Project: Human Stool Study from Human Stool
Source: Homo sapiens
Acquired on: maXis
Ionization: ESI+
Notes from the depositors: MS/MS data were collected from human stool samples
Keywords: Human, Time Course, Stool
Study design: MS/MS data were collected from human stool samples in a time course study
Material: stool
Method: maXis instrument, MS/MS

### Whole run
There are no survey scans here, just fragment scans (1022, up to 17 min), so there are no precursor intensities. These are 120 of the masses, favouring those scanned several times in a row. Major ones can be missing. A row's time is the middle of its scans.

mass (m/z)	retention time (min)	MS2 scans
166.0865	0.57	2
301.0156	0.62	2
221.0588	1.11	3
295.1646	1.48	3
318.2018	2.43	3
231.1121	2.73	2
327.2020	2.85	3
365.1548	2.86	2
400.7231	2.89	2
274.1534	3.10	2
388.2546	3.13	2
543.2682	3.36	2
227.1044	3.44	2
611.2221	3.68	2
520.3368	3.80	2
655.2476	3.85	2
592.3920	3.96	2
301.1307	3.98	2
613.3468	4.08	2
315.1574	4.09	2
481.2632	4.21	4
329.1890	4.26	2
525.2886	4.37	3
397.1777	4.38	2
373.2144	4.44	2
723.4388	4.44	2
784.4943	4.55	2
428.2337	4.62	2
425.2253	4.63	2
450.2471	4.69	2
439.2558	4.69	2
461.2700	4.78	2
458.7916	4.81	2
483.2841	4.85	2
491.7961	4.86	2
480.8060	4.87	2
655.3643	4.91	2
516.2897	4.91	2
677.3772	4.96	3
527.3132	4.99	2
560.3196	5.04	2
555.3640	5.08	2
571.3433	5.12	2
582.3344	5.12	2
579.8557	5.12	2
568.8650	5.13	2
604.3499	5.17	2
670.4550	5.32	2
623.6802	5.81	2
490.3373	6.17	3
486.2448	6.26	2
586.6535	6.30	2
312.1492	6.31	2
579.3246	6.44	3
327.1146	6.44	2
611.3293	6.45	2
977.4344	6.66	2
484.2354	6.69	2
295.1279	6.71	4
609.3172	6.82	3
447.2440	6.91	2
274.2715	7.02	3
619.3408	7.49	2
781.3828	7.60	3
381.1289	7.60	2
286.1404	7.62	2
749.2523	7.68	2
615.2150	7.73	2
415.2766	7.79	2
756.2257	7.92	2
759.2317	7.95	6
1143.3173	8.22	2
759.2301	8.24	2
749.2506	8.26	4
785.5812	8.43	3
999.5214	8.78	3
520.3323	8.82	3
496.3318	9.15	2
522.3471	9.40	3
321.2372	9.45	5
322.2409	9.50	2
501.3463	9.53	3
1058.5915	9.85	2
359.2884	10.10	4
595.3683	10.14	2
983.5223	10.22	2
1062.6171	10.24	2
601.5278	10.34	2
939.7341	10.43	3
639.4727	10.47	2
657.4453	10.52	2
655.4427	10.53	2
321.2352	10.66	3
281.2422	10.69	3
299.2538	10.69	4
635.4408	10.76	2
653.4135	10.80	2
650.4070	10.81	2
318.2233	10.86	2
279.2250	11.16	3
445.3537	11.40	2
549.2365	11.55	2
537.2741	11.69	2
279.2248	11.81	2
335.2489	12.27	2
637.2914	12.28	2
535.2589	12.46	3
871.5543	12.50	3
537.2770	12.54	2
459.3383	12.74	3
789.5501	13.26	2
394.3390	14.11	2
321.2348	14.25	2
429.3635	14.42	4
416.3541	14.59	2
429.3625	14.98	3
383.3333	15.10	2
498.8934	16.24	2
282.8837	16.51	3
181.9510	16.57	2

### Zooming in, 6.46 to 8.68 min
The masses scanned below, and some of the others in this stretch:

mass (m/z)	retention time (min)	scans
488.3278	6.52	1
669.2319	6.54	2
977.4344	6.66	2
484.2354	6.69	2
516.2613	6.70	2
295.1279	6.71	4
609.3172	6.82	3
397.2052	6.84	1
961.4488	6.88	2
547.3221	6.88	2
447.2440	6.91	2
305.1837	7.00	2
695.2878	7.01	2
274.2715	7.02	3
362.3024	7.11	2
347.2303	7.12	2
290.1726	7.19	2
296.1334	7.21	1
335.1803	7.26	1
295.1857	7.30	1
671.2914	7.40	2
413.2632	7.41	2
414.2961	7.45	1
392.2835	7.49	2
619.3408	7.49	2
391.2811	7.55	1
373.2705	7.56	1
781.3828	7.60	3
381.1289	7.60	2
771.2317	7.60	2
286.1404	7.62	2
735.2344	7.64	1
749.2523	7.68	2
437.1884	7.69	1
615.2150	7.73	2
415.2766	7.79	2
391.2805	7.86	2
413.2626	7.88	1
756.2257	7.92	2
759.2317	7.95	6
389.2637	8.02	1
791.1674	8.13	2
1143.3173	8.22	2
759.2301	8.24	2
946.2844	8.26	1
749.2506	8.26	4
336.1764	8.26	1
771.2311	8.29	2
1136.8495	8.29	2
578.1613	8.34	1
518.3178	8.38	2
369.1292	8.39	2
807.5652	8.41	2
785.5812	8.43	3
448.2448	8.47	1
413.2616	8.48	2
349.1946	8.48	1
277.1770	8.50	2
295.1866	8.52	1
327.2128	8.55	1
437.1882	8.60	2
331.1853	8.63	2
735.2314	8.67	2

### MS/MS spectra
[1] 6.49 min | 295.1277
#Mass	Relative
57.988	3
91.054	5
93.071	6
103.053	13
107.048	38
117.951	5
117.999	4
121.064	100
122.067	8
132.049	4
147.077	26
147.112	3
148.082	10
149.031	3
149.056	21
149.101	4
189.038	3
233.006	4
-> Ion formula probably C14H19N2O5+.
Annotated peaks: 91.054 = C7H7+ | 93.071 = C7H9+ | 103.053 = C8H7+ | 107.048 = C7H7O+ | 121.064 = C8H9O+ | 147.077 = C5H11N2O3+ | 149.056 = C4H9N2O4+

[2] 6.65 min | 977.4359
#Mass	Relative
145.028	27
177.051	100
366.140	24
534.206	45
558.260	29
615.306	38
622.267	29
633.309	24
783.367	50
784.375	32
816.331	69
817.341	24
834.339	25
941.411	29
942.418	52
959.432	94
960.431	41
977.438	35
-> Precursor loses H2O to 959.432, 2 H2O to 941.411.

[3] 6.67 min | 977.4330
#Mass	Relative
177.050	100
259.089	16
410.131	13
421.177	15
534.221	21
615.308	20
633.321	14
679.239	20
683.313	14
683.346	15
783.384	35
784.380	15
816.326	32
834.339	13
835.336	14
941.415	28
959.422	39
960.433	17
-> Precursor loses H2O to 959.422, 2 H2O to 941.415.

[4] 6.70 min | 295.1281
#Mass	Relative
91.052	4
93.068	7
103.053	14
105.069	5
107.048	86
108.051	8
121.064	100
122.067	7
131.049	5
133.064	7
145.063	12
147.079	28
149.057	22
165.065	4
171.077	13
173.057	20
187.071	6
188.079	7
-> Ion formula probably C14H19N2O5+.
Annotated peaks: 93.068 = C7H9+ | 103.053 = C8H7+ | 105.069 = C8H9+ | 107.048 = C7H7O+ | 121.064 = C8H9O+ | 131.049 = C9H7O+ | 133.064 = C9H9O+ | 145.063 = C10H9O+ | 147.079 = C10H11O+ | 149.057 = C4H9N2O4+ | 171.077 = C7H11N2O3+ | 173.057 = C6H9N2O4+ | 187.071 = C7H11N2O4+

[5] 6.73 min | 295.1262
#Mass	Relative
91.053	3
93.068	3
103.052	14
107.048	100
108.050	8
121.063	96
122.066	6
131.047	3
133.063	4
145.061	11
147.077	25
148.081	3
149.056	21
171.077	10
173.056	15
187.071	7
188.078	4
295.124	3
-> Ion formula probably C14H19N2O5+.
Annotated peaks: 103.052 = C8H7+ | 107.048 = C7H7O+ | 145.061 = C5H9N2O3+ | 147.077 = C5H11N2O3+ | 149.056 = C4H9N2O4+ | 171.077 = C7H11N2O3+ | 173.056 = C6H9N2O4+ | 187.071 = C7H11N2O4+

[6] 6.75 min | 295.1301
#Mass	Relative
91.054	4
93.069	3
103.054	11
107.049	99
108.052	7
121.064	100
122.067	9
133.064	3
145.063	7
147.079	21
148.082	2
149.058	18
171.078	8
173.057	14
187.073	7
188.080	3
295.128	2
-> C19H19O3+; most likely C19H18O3 as [M+H]+. No structure assigned.
Annotated peaks: 103.054 = C8H7+ | 107.049 = C7H7O+ | 121.064 = C8H9O+ | 145.063 = C10H9O+ | 147.079 = C10H11O+ | 149.058 = C9H9O2+

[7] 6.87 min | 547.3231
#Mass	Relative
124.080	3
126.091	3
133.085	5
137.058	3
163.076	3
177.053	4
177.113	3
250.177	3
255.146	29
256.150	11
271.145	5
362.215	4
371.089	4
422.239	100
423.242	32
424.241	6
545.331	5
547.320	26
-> C32H43N4O4+; most likely C32H42N4O4 as [M+H]+. No structure assigned. Class: Tetrapyrroles and derivatives.
Annotated peaks: 255.146 = C11H19N4O3+ | 271.145 = C16H19N2O2+ | 362.215 = C24H28NO2+ | 422.239 = C25H32N3O3+

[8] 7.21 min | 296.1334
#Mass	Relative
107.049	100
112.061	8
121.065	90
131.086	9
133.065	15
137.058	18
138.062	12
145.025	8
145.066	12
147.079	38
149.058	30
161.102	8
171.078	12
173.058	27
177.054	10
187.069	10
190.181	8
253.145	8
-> No confident match or formula.

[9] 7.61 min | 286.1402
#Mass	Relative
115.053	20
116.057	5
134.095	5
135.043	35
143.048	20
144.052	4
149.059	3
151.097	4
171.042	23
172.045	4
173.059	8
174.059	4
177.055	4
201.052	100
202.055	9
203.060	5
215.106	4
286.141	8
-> Ion formula C17H20NO3+; adduct and structure open. Class: Benzodioxoles. A better scan would help confirm this.
Annotated peaks: 115.053 = C9H7+ | 134.095 = C9H12N+ | 135.043 = C8H7O2+ | 143.048 = C10H7O+ | 173.059 = C11H9O2+ | 201.052 = C12H9O3+ (loss of C5H11N) | 286.141 = C17H20NO3+ precursor

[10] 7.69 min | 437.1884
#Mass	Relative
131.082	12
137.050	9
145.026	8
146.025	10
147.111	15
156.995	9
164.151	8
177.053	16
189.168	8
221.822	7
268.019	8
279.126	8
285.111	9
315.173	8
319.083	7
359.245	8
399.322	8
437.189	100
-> Ion formula probably C24H30NaO6+. A better scan would help confirm this.

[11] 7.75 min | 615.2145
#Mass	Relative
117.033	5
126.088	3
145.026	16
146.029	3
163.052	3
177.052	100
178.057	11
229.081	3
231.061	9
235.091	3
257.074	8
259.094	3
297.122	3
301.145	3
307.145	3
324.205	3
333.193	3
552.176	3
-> Tentative formulas, best first: C25H35N4O14+ 0.09.

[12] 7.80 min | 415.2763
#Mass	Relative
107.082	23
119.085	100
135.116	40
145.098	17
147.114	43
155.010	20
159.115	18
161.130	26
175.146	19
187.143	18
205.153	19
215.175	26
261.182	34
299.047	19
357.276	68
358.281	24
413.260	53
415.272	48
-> C24H40NaO4+; most likely C24H40O4 as [M+Na]+. No structure assigned. A better scan would help confirm this.
Ranked candidates for C24H40O4 [M+Na]+: 18% Deoxycholic acid, CC(CCC(=O)O)C1CCC2C3CCC4CC(O)CCC4(C)C3CC(O)C12C | 9% 1beta,3alpha-Dihydroxy-5beta-cholan-24-oic Acid, CC(CCC(=O)O)C1CCC2C3CCC4CC(O)CC(O)C4(C)C3CCC12C | 8% CC(CCC(=O)O)C1CCC2C3CCC4CC(O)CCC4(C)C3C(O)CC12C | 6% Hyodeoxycholic acid, CC(CCC(=O)O)C1CCC2C3CC(O)C4CC(O)CCC4(C)C3CCC12C | 6% Avideoxycholic acid, CC(CCC(=O)O)C1C(O)CC2C3CCC4CC(O)CCC4(C)C3CCC21C | 53% other

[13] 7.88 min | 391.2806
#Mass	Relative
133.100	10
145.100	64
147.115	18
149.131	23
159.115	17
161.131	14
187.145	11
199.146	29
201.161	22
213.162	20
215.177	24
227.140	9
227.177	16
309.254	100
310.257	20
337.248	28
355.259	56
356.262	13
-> [M+H]+ of 12-Ketolithocholic acid (C24H38O4); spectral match. CC(CCC(=O)O)C1CCC2C3CCC4CC(O)CCC4(C)C3CC(=O)C12C.
Annotated peaks: 133.100 = C10H13+ | 145.100 = C11H13+ | 147.115 = C11H15+ | 149.131 = C11H17+ | 159.115 = C12H15+ | 201.161 = C15H21+ | 213.162 = C16H21+ | 227.177 = C17H23+ | 309.254 = C23H33+

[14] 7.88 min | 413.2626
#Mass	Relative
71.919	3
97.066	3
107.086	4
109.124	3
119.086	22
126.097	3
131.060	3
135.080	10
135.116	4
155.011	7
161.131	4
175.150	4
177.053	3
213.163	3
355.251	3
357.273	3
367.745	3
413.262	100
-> Comes out with scan 13, and the two masses fit one molecule, C24H38O4, as [M+H]+ there and [M+Na]+ here. So this ion is probably C24H38NaO4+.
Annotated peaks: 97.066 = C6H9O+ | 107.086 = C8H11+ | 119.086 = C9H11+ | 135.080 = C9H11O+ | 357.273 = C22H38NaO2+ (loss of C2O2) | 413.262 = C24H38NaO4+ precursor

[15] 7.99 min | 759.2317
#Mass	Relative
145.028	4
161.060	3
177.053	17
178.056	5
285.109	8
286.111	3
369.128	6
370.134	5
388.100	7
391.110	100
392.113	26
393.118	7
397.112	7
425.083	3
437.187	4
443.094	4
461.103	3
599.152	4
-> Ion formula C42H40NaO12+; adduct and structure open. A better scan would help confirm this.

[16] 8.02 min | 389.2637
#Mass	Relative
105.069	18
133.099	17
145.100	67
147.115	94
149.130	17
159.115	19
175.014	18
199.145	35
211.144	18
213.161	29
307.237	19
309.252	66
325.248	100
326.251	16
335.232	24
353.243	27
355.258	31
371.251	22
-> Precursor loses H2O to 371.251, 2 H2O to 353.243, 3 H2O to 335.232, CH2O2 + H2O to 325.248.

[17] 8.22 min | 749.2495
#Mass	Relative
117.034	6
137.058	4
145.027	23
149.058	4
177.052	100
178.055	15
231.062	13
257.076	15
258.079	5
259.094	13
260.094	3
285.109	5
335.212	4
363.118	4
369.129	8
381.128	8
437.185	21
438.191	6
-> Ion formula probably C43H41O12+. Some main peaks are unassigned, so the spectrum may be mixed.

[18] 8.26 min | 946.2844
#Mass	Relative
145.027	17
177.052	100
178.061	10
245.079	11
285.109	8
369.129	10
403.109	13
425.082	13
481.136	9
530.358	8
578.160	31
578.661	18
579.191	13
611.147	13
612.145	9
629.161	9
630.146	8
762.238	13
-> Ion formula probably C40H52NO25+.
Annotated peaks: 145.027 = C9H5O2+ | 245.079 = C14H13O4+ | 285.109 = C17H17O4+ | 578.160 = C19H32NO19+ | 629.161 = C23H33O20+

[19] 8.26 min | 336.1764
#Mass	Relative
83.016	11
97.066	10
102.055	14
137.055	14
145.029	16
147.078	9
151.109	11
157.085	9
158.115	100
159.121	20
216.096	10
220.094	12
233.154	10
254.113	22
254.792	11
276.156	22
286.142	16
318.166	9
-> Ion formula probably C18H26NO5+. A better scan would help confirm this. Some main peaks are unassigned, so the spectrum may be mixed.

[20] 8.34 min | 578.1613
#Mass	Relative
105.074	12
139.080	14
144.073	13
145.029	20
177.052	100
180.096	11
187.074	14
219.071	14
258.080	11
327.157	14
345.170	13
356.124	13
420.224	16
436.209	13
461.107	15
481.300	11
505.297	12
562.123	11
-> Tentative formulas, best first: C26H32N3O8S2+ 0.08.

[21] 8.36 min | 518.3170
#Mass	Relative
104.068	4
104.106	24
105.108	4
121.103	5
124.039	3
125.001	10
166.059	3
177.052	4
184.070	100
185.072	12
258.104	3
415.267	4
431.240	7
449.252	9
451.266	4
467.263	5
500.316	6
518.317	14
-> Ion formula probably C26H49NO7P+. A better scan would help confirm this.

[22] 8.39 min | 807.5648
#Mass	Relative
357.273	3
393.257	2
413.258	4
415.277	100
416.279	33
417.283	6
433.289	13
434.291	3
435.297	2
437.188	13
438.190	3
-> Ion formula C48H80NaO8+; adduct and structure open. Some main peaks are unassigned, so the spectrum may be mixed.

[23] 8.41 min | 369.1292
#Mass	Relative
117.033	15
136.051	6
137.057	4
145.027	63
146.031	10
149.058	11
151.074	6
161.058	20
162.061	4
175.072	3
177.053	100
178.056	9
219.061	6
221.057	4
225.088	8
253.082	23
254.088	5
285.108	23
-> C21H21O6+; most likely C21H20O6 as [M+H]+. No structure assigned. A better scan would help confirm this.
Annotated peaks: 117.033 = C8H5O+ | 145.027 = C9H5O2+ | 151.074 = C9H11O2+ | 177.053 = C10H9O3+
Ranked candidates for C21H20O6 [M+H]+: 5% COc1cc(C=CC(=O)CC(=O)C=Cc2cccc(O)c2OC)ccc1O | 4% curcumin, COc1cc(C=CC(=O)CC(=O)C=Cc2ccc(O)c(OC)c2)ccc1O | 3% COc1ccc(C=CC(=O)CC(=O)C=Cc2cccc(O)c2OC)cc1O | 3% COc1ccc(C=CC(=O)CC(=O)C=Cc2ccc(O)c(OC)c2)cc1O | 85% other

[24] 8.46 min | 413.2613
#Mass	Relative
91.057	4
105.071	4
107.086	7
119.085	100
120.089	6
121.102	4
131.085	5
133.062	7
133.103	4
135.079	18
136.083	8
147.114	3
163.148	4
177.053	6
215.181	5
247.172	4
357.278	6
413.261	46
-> Likely 12-Ketolithocholic acid, CC(CCC(=O)O)C1CCC2C3CCC4CC(O)CCC4(C)C3CC(=O)C12C or a close isomer (C24H38O4, [M+Na]+). Class: Steroids and steroid derivatives. A better scan would help confirm this.
Annotated peaks: 107.086 = C8H11+ | 133.062 = C7H10NaO+ | 133.103 = C10H13+ | 215.181 = C16H23+
Ranked candidates for C24H38O4 [M+Na]+: 29% 12-Ketolithocholic acid, CC(CCC(=O)O)C1CCC2C3CCC4CC(O)CCC4(C)C3CC(=O)C12C | 27% 3a,7k-chenodeoxy-cholic-acid, CC(CCC(=O)O)C1CCC2C3C(=O)CC4CC(O)CCC4(C)C3CCC12C | 8% CC(CCC(=O)O)C1CCC2C3CC(=O)C4CC(O)CCC4(C)C3CCC12C | 36% other

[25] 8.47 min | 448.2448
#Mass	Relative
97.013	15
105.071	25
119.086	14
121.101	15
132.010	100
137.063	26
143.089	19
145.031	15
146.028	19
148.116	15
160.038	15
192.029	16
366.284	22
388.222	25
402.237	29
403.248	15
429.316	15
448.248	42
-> Precursor loses CH2O2 to 402.237, C2H4O2 to 388.222.

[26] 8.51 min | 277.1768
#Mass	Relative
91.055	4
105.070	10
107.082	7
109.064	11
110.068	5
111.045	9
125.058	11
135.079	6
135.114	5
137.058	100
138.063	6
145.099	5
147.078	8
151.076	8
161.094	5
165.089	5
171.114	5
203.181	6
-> Ion formula C17H25O3+; adduct and structure open. A better scan would help confirm this.
Annotated peaks: 91.055 = C7H7+ | 105.070 = C8H9+ | 109.064 = C7H9O+ | 111.045 = C6H7O2+ | 125.058 = C7H9O2+ | 135.079 = C9H11O+ | 137.058 = C8H9O2+ | 151.076 = C9H11O2+ | 203.181 = C15H23+ (loss of C2H2O3)

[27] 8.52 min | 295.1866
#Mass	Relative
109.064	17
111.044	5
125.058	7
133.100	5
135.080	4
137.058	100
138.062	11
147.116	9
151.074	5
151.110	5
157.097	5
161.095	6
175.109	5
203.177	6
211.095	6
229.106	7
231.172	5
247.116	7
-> Ion formula probably C17H27O4+. A better scan would help confirm this.
Annotated peaks: 109.064 = C7H9O+ | 111.044 = C6H7O2+ | 125.058 = C7H9O2+ | 133.100 = C10H13+ | 135.080 = C9H11O+ | 137.058 = C8H9O2+ | 147.116 = C11H15+ | 151.074 = C9H11O2+ | 151.110 = C10H15O+ | 161.095 = C11H13O+ | 211.095 = C11H15O4+ (loss of C6H12)

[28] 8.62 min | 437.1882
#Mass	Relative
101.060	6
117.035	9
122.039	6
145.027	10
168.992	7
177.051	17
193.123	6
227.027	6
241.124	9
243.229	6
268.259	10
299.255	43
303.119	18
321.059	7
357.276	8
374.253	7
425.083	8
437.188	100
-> Ion formula probably C24H30NaO6+. A better scan would help confirm this.

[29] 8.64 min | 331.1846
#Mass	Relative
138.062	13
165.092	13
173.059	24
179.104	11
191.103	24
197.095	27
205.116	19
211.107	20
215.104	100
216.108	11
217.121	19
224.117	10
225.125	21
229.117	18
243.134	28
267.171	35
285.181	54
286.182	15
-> Tentative formulas, best first: C15H27N2O6+ 0.60. The first would be C15H26N2O6 as [M+H]+. If C15H27N2O6+: peaks explained: 285.181 C14H25N2O4+, 267.171 C14H23N2O3+, 243.134 C11H19N2O4+, 229.117 C10H17N2O4+, 225.125 C11H17N2O3+, 211.107 C10H15N2O3+, 205.116 C8H17N2O4+, 197.095 C14H13O+, 191.103 C7H15N2O4+, 179.104 C6H15N2O4+, 173.059 C11H9O2+, 165.092 C10H13O2+. Precursor loses CH2O2 to 285.181, CH2O2 + H2O to 267.171.

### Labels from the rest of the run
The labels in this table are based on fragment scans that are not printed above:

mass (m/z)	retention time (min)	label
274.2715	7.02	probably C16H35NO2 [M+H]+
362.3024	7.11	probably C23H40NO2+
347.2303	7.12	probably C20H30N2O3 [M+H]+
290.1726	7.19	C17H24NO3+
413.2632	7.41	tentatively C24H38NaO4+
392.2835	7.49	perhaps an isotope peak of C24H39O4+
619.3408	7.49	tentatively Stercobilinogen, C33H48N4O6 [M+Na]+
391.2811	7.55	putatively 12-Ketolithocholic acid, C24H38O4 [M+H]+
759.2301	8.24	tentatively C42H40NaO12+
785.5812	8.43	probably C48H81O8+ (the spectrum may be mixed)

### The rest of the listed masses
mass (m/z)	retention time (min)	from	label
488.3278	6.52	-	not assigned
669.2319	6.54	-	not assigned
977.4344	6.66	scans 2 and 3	not assigned
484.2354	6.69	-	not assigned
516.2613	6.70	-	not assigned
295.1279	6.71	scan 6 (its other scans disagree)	probably C19H18O3 [M+H]+
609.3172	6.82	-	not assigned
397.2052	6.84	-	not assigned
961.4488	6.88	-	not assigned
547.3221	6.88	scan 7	probably C32H42N4O4 [M+H]+
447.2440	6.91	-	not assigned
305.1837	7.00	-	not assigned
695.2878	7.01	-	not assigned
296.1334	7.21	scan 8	not assigned
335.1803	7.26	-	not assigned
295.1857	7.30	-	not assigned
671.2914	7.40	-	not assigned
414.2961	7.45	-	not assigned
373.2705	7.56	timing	probably [M+H-H2O]+ of the molecule that gives 391.2811 (putatively 12-Ketolithocholic acid)
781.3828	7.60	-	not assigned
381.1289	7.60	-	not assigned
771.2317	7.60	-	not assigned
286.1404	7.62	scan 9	probably C17H20NO3+
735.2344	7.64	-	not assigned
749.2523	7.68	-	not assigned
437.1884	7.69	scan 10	tentatively C24H30NaO6+
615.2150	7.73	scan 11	not assigned
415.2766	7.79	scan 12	probably C24H40O4 [M+Na]+
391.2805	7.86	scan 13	putatively 12-Ketolithocholic acid, C24H38O4 [M+H]+
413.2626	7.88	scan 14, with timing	probably [M+Na]+ of the molecule that gives 391.2805 (putatively 12-Ketolithocholic acid)
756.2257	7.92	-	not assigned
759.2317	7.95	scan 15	probably C42H40NaO12+
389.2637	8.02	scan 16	not assigned
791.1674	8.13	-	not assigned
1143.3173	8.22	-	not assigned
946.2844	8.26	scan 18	tentatively C40H52NO25+
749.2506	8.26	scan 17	tentatively C43H41O12+ (the spectrum may be mixed)
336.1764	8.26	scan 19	tentatively C18H26NO5+ (the spectrum may be mixed)
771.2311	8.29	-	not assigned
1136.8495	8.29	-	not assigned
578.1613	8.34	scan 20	not assigned
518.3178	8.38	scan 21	tentatively C26H49NO7P+
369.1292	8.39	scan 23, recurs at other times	probably C21H20O6 [M+H]+ (perhaps background, or a peak's tail)
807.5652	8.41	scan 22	probably C48H80NaO8+ (the spectrum may be mixed)
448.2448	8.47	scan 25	not assigned
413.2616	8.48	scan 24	likely 12-Ketolithocholic acid or an isomer, C24H38O4 [M+Na]+
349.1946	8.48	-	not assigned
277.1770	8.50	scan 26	probably C17H25O3+
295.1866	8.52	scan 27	tentatively C17H27O4+
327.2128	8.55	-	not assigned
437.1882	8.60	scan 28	tentatively C24H30NaO6+
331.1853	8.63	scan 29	not assigned
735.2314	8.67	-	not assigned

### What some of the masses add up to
- At 7.55 min, 2 masses probably come from one molecule, putatively 12-Ketolithocholic acid (C24H38O4): 391.2811 [M+H]+ and 373.2705 [M+H-H2O]+.
- At 7.86 min, 2 masses probably come from one molecule, putatively 12-Ketolithocholic acid (C24H38O4): 391.2805 [M+H]+ and 413.2626 [M+Na]+.